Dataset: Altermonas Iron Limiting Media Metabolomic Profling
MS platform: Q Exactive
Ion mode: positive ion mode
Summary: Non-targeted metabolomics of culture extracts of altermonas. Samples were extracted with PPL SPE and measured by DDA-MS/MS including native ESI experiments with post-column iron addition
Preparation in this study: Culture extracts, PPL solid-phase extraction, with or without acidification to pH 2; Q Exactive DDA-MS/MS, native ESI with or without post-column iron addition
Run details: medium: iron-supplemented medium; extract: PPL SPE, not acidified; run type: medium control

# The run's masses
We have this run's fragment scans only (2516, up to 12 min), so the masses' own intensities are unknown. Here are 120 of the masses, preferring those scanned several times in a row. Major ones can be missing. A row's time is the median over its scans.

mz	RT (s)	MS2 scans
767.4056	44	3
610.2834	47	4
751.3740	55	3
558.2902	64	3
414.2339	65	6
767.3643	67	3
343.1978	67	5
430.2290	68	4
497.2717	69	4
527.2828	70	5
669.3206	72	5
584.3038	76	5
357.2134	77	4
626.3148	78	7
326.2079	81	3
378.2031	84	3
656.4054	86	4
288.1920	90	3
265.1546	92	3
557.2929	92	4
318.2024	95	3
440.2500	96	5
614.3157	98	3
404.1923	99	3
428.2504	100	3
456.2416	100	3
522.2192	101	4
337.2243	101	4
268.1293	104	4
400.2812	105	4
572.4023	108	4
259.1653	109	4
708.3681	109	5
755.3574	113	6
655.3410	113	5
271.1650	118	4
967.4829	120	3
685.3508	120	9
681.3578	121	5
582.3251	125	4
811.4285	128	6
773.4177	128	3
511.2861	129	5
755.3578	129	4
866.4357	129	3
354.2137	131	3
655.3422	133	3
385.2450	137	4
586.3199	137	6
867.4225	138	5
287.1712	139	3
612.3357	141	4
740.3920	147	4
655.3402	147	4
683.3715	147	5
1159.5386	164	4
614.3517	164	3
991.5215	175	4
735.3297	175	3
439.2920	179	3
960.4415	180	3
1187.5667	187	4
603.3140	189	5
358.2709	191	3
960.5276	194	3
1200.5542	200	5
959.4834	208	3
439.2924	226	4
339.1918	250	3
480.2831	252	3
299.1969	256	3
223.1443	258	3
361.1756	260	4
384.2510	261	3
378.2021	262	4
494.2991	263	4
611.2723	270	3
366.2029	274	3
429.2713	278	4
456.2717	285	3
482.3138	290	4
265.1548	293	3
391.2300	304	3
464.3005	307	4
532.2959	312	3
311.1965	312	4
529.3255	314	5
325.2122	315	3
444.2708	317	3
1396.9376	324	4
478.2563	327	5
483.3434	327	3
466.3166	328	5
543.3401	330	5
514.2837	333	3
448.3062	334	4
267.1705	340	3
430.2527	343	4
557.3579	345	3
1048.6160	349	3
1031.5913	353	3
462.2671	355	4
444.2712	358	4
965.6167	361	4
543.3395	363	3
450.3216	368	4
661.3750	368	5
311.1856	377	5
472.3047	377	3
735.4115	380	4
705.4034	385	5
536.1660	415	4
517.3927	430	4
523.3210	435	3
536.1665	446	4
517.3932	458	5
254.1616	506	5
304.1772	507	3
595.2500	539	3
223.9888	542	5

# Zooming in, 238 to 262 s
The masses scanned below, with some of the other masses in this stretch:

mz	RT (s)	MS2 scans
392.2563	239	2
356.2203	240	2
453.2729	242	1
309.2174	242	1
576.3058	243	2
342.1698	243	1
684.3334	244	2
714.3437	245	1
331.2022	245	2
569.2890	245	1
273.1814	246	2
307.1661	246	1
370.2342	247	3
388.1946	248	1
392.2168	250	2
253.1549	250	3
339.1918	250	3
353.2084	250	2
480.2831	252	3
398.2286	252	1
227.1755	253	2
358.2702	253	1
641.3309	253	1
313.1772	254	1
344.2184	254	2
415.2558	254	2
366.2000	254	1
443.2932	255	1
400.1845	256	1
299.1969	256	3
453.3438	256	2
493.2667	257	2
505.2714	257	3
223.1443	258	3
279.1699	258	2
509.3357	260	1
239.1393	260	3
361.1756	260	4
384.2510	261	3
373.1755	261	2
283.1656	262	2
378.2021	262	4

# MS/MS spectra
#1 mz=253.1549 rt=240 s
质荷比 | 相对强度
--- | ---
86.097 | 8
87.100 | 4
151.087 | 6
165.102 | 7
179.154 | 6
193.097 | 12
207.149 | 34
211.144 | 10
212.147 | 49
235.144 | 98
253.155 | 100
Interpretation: Likely formula C13H20N2O3 ([M+H]+, ion C13H21N2O3+).
Peak assignments:
- 253.155 = C13H21N2O3+ precursor
- 235.144 = C13H19N2O2+ loss of H2O
- 211.144 = C11H19N2O2+ loss of C2H2O
- 207.149 = C12H19N2O+ loss of CH2O2
- 193.097 = C10H13N2O2+ loss of C3H8O
- 179.154 = C11H19N2+ loss of C2H2O3
- 165.102 = C9H13N2O+ loss of C4H8O2
- 151.087 = C8H11N2O+ loss of C5H10O2
- 86.097 = C5H12N+ loss of C8H9NO3

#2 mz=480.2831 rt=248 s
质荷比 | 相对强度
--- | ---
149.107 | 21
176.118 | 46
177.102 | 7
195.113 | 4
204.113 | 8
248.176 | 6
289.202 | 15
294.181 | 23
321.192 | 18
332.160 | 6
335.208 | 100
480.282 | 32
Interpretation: Tentative composition C23H38N5O6+.
Peak assignments:
- 480.282 = C23H38N5O6+ precursor
- 335.208 = C17H27N4O3+ loss of C6H11NO3
- 332.160 = C17H22N3O4+ loss of C6H16N2O2
- 321.192 = C16H25N4O3+ loss of C7H13NO3
- 294.181 = C15H24N3O3+ loss of C8H14N2O3
- 248.176 = C14H22N3O+
- 204.113 = C11H14N3O+
- 195.113 = C10H15N2O2+
- 177.102 = C10H13N2O+
- 176.118 = C10H14N3+
- 149.107 = C9H13N2+

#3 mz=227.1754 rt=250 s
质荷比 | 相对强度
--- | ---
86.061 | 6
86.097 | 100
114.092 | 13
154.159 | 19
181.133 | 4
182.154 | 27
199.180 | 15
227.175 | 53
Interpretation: [M+H]+ of C12H22N2O2; a weak lead is Cyclo(L-leucyl-leucyl), CC(C)CC1NC(=O)C(CC(C)C)NC1=O or something close to it. Class: Carboxylic acids and derivatives.
Peak assignments:
- 227.175 = C12H23N2O2+ precursor
- 199.180 = C11H23N2O+ loss of CO
- 182.154 = C11H20NO+ loss of CH3NO
- 181.133 = C10H17N2O+ loss of C2H6O
- 154.159 = C10H20N+ loss of C2H3NO2
- 114.092 = C6H12NO+ loss of C6H11NO
- 86.097 = C5H12N+ loss of C7H11NO2
- 86.061 = C4H8NO+ loss of C8H15NO
Structure candidates for C12H22N2O2 [M+H]+, most likely first:
- Cyclo(L-leucyl-leucyl), CC(C)CC1NC(=O)C(CC(C)C)NC1=O: 0.49
- Cyclo-(Leu-Ile), CCC(C)C1N=C(O)C(CC(C)C)N=C1O: 0.04
- other: 0.47

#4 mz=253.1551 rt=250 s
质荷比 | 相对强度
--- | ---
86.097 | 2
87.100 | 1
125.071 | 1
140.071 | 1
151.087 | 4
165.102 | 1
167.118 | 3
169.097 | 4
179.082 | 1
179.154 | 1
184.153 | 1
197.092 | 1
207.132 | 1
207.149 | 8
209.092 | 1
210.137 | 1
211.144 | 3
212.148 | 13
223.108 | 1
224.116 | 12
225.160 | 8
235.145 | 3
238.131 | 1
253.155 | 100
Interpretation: Tentative composition C13H21N2O3+.
Peak assignments:
- 253.155 = C13H21N2O3+ precursor
- 235.145 = C13H19N2O2+ loss of H2O
- 225.160 = C12H21N2O2+ loss of CO
- 224.116 = C11H16N2O3+•
- 223.108 = C11H15N2O3+ loss of C2H6
- 211.144 = C11H19N2O2+ loss of C2H2O
- 209.092 = C10H13N2O3+ loss of C3H8
- 207.149 = C12H19N2O+ loss of CH2O2
- 197.092 = C9H13N2O3+ loss of C4H8
- 179.154 = C11H19N2+ loss of C2H2O3
- 179.082 = C9H11N2O2+ loss of C4H10O
- 169.097 = C8H13N2O2+ loss of C5H8O
- 167.118 = C9H15N2O+ loss of C4H6O2
- 165.102 = C9H13N2O+ loss of C4H8O2
- 151.087 = C8H11N2O+ loss of C5H10O2
- 140.071 = C7H10NO2+ loss of C6H11NO
- 125.071 = C6H9N2O+ loss of C7H12O2
- 86.097 = C5H12N+ loss of C8H9NO3

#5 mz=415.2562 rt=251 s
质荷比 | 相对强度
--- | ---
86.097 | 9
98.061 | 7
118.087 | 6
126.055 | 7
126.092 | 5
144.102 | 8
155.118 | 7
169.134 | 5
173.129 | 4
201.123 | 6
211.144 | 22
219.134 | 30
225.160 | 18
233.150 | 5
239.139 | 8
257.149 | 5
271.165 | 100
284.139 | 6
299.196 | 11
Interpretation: Fragments with one fitting formula: 155.118 C8H15N2O+, 144.102 C7H14NO2+, 126.055 C6H8NO2+, 118.087 C5H12NO2+, 98.061 C5H8NO+, 86.097 C5H12N+.

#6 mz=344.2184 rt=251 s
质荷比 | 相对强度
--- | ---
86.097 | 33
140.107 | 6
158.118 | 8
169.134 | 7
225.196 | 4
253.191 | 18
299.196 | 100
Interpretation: Likely formula C16H29N3O5 ([M+H]+, ion C16H30N3O5+). Class: Carboxylic acids and derivatives. A better scan would help confirm this.
Peak assignments:
- 299.196 = C15H27N2O4+ loss of CH3NO
- 253.191 = C14H25N2O2+ loss of C2H5NO3
- 225.196 = C13H25N2O+ loss of C3H5NO4
- 169.134 = C9H17N2O+ loss of C7H13NO4
- 158.118 = C8H16NO2+ loss of C8H14N2O3
- 140.107 = C8H14NO+
- 86.097 = C5H12N+

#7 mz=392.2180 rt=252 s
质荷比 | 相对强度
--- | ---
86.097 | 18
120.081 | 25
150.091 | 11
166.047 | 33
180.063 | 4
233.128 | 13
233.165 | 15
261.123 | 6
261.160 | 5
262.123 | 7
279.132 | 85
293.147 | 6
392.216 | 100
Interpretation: Tentative composition C18H31N3NaO5+.
Peak assignments:
- 392.216 = C18H31N3NaO5+ precursor
- 293.147 = C13H22N2NaO4+ loss of C5H9NO
- 279.132 = C12H20N2NaO4+ loss of C6H11NO
- 261.160 = C15H21N2O2+
- 233.165 = C14H21N2O+ loss of C4H10NNaO4
- 233.128 = C13H17N2O2+
- 180.063 = C7H11NNaO3+
- 166.047 = C6H9NNaO3+
- 150.091 = C9H12NO+
- 120.081 = C8H10N+
- 86.097 = C5H12N+

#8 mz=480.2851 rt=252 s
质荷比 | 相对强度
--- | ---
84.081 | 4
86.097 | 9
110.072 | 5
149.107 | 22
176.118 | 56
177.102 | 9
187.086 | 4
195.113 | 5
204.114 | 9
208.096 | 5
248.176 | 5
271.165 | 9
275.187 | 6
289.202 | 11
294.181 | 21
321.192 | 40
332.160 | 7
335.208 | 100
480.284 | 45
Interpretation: Tentative composition C23H38N5O6+.
Peak assignments:
- 480.284 = C23H38N5O6+ precursor
- 335.208 = C17H27N4O3+ loss of C6H11NO3
- 332.160 = C17H22N3O4+ loss of C6H16N2O2
- 321.192 = C16H25N4O3+ loss of C7H13NO3
- 294.181 = C15H24N3O3+ loss of C8H14N2O3
- 271.165 = C13H23N2O4+
- 248.176 = C14H22N3O+
- 208.096 = C11H14NO3+
- 204.114 = C11H14N3O+
- 195.113 = C10H15N2O2+
- 187.086 = C11H11N2O+
- 177.102 = C10H13N2O+
- 176.118 = C10H14N3+
- 149.107 = C9H13N2+
- 110.072 = C5H8N3+
- 86.097 = C5H12N+
- 84.081 = C5H10N+

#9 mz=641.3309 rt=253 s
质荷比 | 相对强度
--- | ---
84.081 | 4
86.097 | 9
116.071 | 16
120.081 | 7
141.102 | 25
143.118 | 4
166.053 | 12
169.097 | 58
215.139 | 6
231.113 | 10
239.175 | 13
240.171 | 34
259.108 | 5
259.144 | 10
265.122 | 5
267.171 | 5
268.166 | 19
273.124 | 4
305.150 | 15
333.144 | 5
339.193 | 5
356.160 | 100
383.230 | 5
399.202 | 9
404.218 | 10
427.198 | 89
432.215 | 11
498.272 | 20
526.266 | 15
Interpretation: Likely formula C32H44N6O8 ([M+H]+, ion C32H45N6O8+).
Peak assignments:
- 526.266 = C27H36N5O6+ loss of C5H9NO2
- 498.272 = C26H36N5O5+ loss of C6H9NO3
- 427.198 = C22H27N4O5+
- 404.218 = C21H30N3O5+
- 383.230 = C18H31N4O5+
- 356.160 = C19H22N3O4+
- 339.193 = C18H23N6O+
- 333.144 = C17H21N2O5+
- 305.150 = C16H21N2O4+
- 273.124 = C15H17N2O3+
- 268.166 = C13H22N3O3+
- 267.171 = C14H23N2O3+
- 265.122 = C18H17O2+
- 259.144 = C15H19N2O2+
- 259.108 = C14H15N2O3+
- 240.171 = C12H22N3O2+
- 239.175 = C13H23N2O2+
- 231.113 = C13H15N2O2+
- 215.139 = C10H19N2O3+
- 169.097 = C8H13N2O2+
- 166.053 = C11H6N2+•
- 143.118 = C7H15N2O+
- 141.102 = C7H13N2O+
- 120.081 = C8H10N+
- 116.071 = C5H10NO2+
- 86.097 = C5H12N+
- 84.081 = C5H10N+

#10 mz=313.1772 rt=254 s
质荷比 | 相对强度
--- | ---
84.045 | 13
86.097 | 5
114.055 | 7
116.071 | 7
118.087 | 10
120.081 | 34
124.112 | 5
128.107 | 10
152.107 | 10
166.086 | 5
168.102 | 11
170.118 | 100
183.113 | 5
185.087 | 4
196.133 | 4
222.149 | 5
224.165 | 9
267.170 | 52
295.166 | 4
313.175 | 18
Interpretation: Tentative composition C15H25N2O5+.
Peak assignments:
- 313.175 = C15H25N2O5+ precursor
- 295.166 = C15H23N2O4+ loss of H2O
- 267.170 = C14H23N2O3+ loss of CH2O2
- 224.165 = C13H22NO2+ loss of C2H3NO3
- 222.149 = C13H20NO2+ loss of C2H5NO3
- 196.133 = C11H18NO2+ loss of C4H7NO3
- 183.113 = C9H15N2O2+ loss of C6H10O3
- 170.118 = C9H16NO2+ loss of C6H9NO3
- 168.102 = C9H14NO2+ loss of C6H11NO3
- 166.086 = C9H12NO2+ loss of C6H13NO3
- 152.107 = C9H14NO+ loss of C6H11NO4
- 128.107 = C7H14NO+ loss of C8H11NO4
- 124.112 = C8H14N+ loss of C7H11NO5
- 120.081 = C8H10N+ loss of C7H15NO5
- 118.087 = C5H12NO2+ loss of C10H13NO3
- 116.071 = C5H10NO2+ loss of C10H15NO3
- 114.055 = C5H8NO2+ loss of C10H17NO3
- 86.097 = C5H12N+
- 84.045 = C4H6NO+

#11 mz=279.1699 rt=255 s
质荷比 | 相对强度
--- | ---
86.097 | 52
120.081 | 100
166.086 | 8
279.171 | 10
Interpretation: [M+H]+ of C15H22N2O3; a weak lead is H-Phe-Leu-OH, CC(C)CC(NC(=O)C(N)Cc1ccccc1)C(=O)O or something close to it. Class: Carboxylic acids and derivatives.
Peak assignments:
- 279.171 = C15H23N2O3+ precursor
- 166.086 = C9H12NO2+ loss of C6H11NO
- 120.081 = C8H10N+ loss of C7H13NO3
- 86.097 = C5H12N+ loss of C10H11NO3

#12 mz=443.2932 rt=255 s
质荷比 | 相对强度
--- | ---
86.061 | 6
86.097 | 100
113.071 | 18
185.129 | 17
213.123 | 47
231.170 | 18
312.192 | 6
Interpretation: Fragments with one fitting formula: 113.071 C5H9N2O+, 86.097 C5H12N+, 86.061 C4H8NO+. Possible markers: 86.097 (leucine or isoleucine immonium). Tentative formulas, best first: C23H43N2O4S+ 0.10.

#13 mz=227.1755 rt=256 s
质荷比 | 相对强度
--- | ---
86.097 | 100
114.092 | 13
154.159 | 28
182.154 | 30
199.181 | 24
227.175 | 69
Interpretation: [M+H]+ of C12H22N2O2; a weak lead is Cyclo(L-leucyl-leucyl), CC(C)CC1NC(=O)C(CC(C)C)NC1=O or something close to it. Class: Carboxylic acids and derivatives.
Peak assignments:
- 227.175 = C12H23N2O2+ precursor
- 199.181 = C11H23N2O+ loss of CO
- 182.154 = C11H20NO+ loss of CH3NO
- 154.159 = C10H20N+ loss of C2H3NO2
- 114.092 = C6H12NO+ loss of C6H11NO
- 86.097 = C5H12N+ loss of C7H11NO2
Structure candidates for C12H22N2O2 [M+H]+, most likely first:
- Cyclo(L-leucyl-leucyl), CC(C)CC1NC(=O)C(CC(C)C)NC1=O: 0.50
- Cyclo-(Leu-Ile), CCC(C)C1N=C(O)C(CC(C)C)N=C1O: 0.04
- other: 0.46

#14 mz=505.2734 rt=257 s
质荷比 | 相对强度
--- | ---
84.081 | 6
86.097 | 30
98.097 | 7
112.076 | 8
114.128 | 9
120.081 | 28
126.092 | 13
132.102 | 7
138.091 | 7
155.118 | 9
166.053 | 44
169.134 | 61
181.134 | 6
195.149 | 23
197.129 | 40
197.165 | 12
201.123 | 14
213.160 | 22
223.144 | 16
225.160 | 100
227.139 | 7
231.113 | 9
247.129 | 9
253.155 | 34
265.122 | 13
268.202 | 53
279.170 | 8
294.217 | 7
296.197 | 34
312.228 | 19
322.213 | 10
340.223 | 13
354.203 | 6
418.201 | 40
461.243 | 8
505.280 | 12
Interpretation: Fragments with one fitting formula: 169.134 C9H17N2O+, 138.091 C8H12NO+, 132.102 C6H14NO2+, 126.092 C7H12NO+, 120.081 C8H10N+, 114.128 C7H16N+, 112.076 C6H10NO+, 98.097 C6H12N+, 86.097 C5H12N+, 84.081 C5H10N+. Possible markers: 120.081 (phenylalanine immonium), 86.097 (leucine or isoleucine immonium).

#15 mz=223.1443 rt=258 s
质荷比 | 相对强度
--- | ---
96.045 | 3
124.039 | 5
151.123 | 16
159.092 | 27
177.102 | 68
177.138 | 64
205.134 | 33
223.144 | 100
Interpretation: Composition C12H19N2O2+; not identified further.
Peak assignments:
- 223.144 = C12H19N2O2+ precursor
- 205.134 = C12H17N2O+ loss of H2O
- 177.138 = C11H17N2+ loss of CH2O2
- 177.102 = C10H13N2O+ loss of C2H6O
- 159.092 = C10H11N2+
- 151.123 = C9H15N2+ loss of C3H4O2
- 124.039 = C6H6NO2+ loss of C6H13N
- 96.045 = C5H6NO+ loss of C7H13NO

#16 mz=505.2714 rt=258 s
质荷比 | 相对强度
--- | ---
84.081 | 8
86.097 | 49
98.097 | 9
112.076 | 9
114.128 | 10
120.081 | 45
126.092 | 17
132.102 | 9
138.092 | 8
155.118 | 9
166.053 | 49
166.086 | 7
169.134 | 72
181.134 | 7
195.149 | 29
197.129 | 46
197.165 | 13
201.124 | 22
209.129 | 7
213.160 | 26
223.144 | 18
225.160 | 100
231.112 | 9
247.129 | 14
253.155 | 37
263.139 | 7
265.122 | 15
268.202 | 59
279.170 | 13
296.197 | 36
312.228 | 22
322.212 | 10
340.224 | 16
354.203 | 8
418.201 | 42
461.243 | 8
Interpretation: Fragments with one fitting formula: 169.134 C9H17N2O+, 155.118 C8H15N2O+, 138.092 C8H12NO+, 132.102 C6H14NO2+, 126.092 C7H12NO+, 120.081 C8H10N+, 114.128 C7H16N+, 112.076 C6H10NO+, 98.097 C6H12N+, 86.097 C5H12N+, 84.081 C5H10N+. Possible markers: 120.081 (phenylalanine immonium), 86.097 (leucine or isoleucine immonium).

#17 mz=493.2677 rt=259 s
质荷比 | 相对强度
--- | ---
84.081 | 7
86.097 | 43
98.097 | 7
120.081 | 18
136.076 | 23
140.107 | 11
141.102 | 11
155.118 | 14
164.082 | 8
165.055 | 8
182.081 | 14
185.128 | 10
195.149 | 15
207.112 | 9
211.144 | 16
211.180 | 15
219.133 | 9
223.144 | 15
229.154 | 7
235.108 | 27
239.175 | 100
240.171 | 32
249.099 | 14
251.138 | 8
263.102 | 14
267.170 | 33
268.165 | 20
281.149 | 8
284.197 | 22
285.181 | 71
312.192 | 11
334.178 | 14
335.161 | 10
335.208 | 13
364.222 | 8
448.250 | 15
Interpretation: Tentative composition C24H37N4O7+. A better scan would help confirm this.
Peak assignments:
- 364.222 = C19H30N3O4+ loss of C5H7NO3
- 335.161 = C17H23N2O5+ loss of C7H14N2O2
- 334.178 = C19H26O5+•
- 312.192 = C15H26N3O4+ loss of C9H11NO3
- 285.181 = C14H25N2O4+
- 284.197 = C14H26N3O3+
- 281.149 = C14H21N2O4+
- 268.165 = C13H22N3O3+
- 267.170 = C14H23N2O3+
- 263.102 = C13H15N2O4+
- 251.138 = C13H19N2O3+
- 249.099 = C11H13N4O3+
- 240.171 = C12H22N3O2+
- 239.175 = C13H23N2O2+
- 235.108 = C12H15N2O3+
- 229.154 = C11H21N2O3+
- 223.144 = C12H19N2O2+
- 211.180 = C12H23N2O+
- 211.144 = C11H19N2O2+
- 207.112 = C11H15N2O2+
- 195.149 = C11H19N2O+
- 185.128 = C9H17N2O2+
- 182.081 = C9H12NO3+
- 165.055 = C9H9O3+
- 164.082 = C8H10N3O+
- 155.118 = C8H15N2O+
- 141.102 = C7H13N2O+
- 140.107 = C8H14NO+
- 136.076 = C8H10NO+
- 120.081 = C8H10N+
- 98.097 = C6H12N+
- 86.097 = C5H12N+
- 84.081 = C5H10N+

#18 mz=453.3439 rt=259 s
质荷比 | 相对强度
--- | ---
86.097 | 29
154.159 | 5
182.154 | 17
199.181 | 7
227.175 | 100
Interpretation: Composition C24H45N4O4+; not identified further. Class: Carboxylic acids and derivatives.
Peak assignments:
- 227.175 = C12H23N2O2+
- 199.181 = C11H23N2O+
- 182.154 = C11H20NO+
- 154.159 = C10H20N+
- 86.097 = C5H12N+

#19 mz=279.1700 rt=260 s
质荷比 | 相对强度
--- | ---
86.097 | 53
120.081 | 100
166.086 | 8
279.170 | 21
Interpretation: Composition C15H23N2O3+; not identified further. Class: Carboxylic acids and derivatives.
Peak assignments:
- 279.170 = C15H23N2O3+ precursor
- 166.086 = C9H12NO2+ loss of C6H11NO
- 120.081 = C8H10N+ loss of C7H13NO3
- 86.097 = C5H12N+ loss of C10H11NO3

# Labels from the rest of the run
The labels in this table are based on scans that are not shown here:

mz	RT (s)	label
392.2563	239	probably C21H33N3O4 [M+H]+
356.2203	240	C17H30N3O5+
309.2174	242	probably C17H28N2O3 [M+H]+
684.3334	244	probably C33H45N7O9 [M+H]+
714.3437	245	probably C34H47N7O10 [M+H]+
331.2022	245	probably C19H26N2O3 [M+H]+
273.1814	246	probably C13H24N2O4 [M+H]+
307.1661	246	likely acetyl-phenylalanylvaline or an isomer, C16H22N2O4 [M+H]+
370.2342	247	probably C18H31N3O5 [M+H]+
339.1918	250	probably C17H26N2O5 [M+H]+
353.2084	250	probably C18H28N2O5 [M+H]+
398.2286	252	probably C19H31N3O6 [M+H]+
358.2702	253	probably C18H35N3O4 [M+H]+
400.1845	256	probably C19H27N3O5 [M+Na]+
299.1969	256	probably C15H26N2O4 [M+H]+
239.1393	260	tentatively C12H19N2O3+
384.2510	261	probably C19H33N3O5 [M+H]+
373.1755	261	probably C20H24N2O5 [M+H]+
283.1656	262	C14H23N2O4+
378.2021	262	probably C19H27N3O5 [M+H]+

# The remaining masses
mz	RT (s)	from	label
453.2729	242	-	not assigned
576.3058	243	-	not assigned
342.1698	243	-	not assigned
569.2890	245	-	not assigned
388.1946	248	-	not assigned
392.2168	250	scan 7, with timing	probably [M+Na]+ of the molecule that gives 370.2342 (C18H31N3O5)
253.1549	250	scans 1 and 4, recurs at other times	probably C13H20N2O3 [M+H]+ (perhaps background, or a peak's tail)
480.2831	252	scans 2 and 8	tentatively C23H38N5O6+
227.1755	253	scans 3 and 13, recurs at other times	tentatively Cyclo(L-leucyl-leucyl) or an isomer, C12H22N2O2 [M+H]+ (perhaps background, or a peak's tail)
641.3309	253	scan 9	probably C32H44N6O8 [M+H]+
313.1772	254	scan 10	tentatively C15H25N2O5+
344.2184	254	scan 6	probably C16H29N3O5 [M+H]+
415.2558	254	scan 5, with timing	probably [M+NH4]+ of the molecule that gives 398.2286 (C19H31N3O6)
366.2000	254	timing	probably [M+Na]+ of the molecule that gives 344.2184 (C16H29N3O5)
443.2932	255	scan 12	not assigned
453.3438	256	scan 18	C24H45N4O4+
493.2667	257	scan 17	tentatively C24H37N4O7+
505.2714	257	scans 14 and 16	not assigned
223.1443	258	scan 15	C12H19N2O2+
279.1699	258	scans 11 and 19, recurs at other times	tentatively H-Phe-Leu-OH or an isomer, C15H22N2O3 [M+H]+ (perhaps background, or a peak's tail)
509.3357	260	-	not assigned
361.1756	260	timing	probably [M+H-NH3]+ of the molecule that gives 378.2021 (C19H27N3O5)

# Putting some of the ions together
- At 247 s, 2 masses probably come from one molecule, C18H31N3O5: 370.2342 [M+H]+ and 392.2168 [M+Na]+.
- At 252 s, 2 masses probably come from one molecule, C19H31N3O6: 398.2286 [M+H]+ and 415.2558 [M+NH4]+.
- At 254 s, 2 masses probably come from one molecule, C16H29N3O5: 344.2184 [M+H]+ and 366.2000 [M+Na]+.
- At 262 s, 2 masses probably come from one molecule, C19H27N3O5: 378.2021 [M+H]+ and 361.1756 [M+H-NH3]+.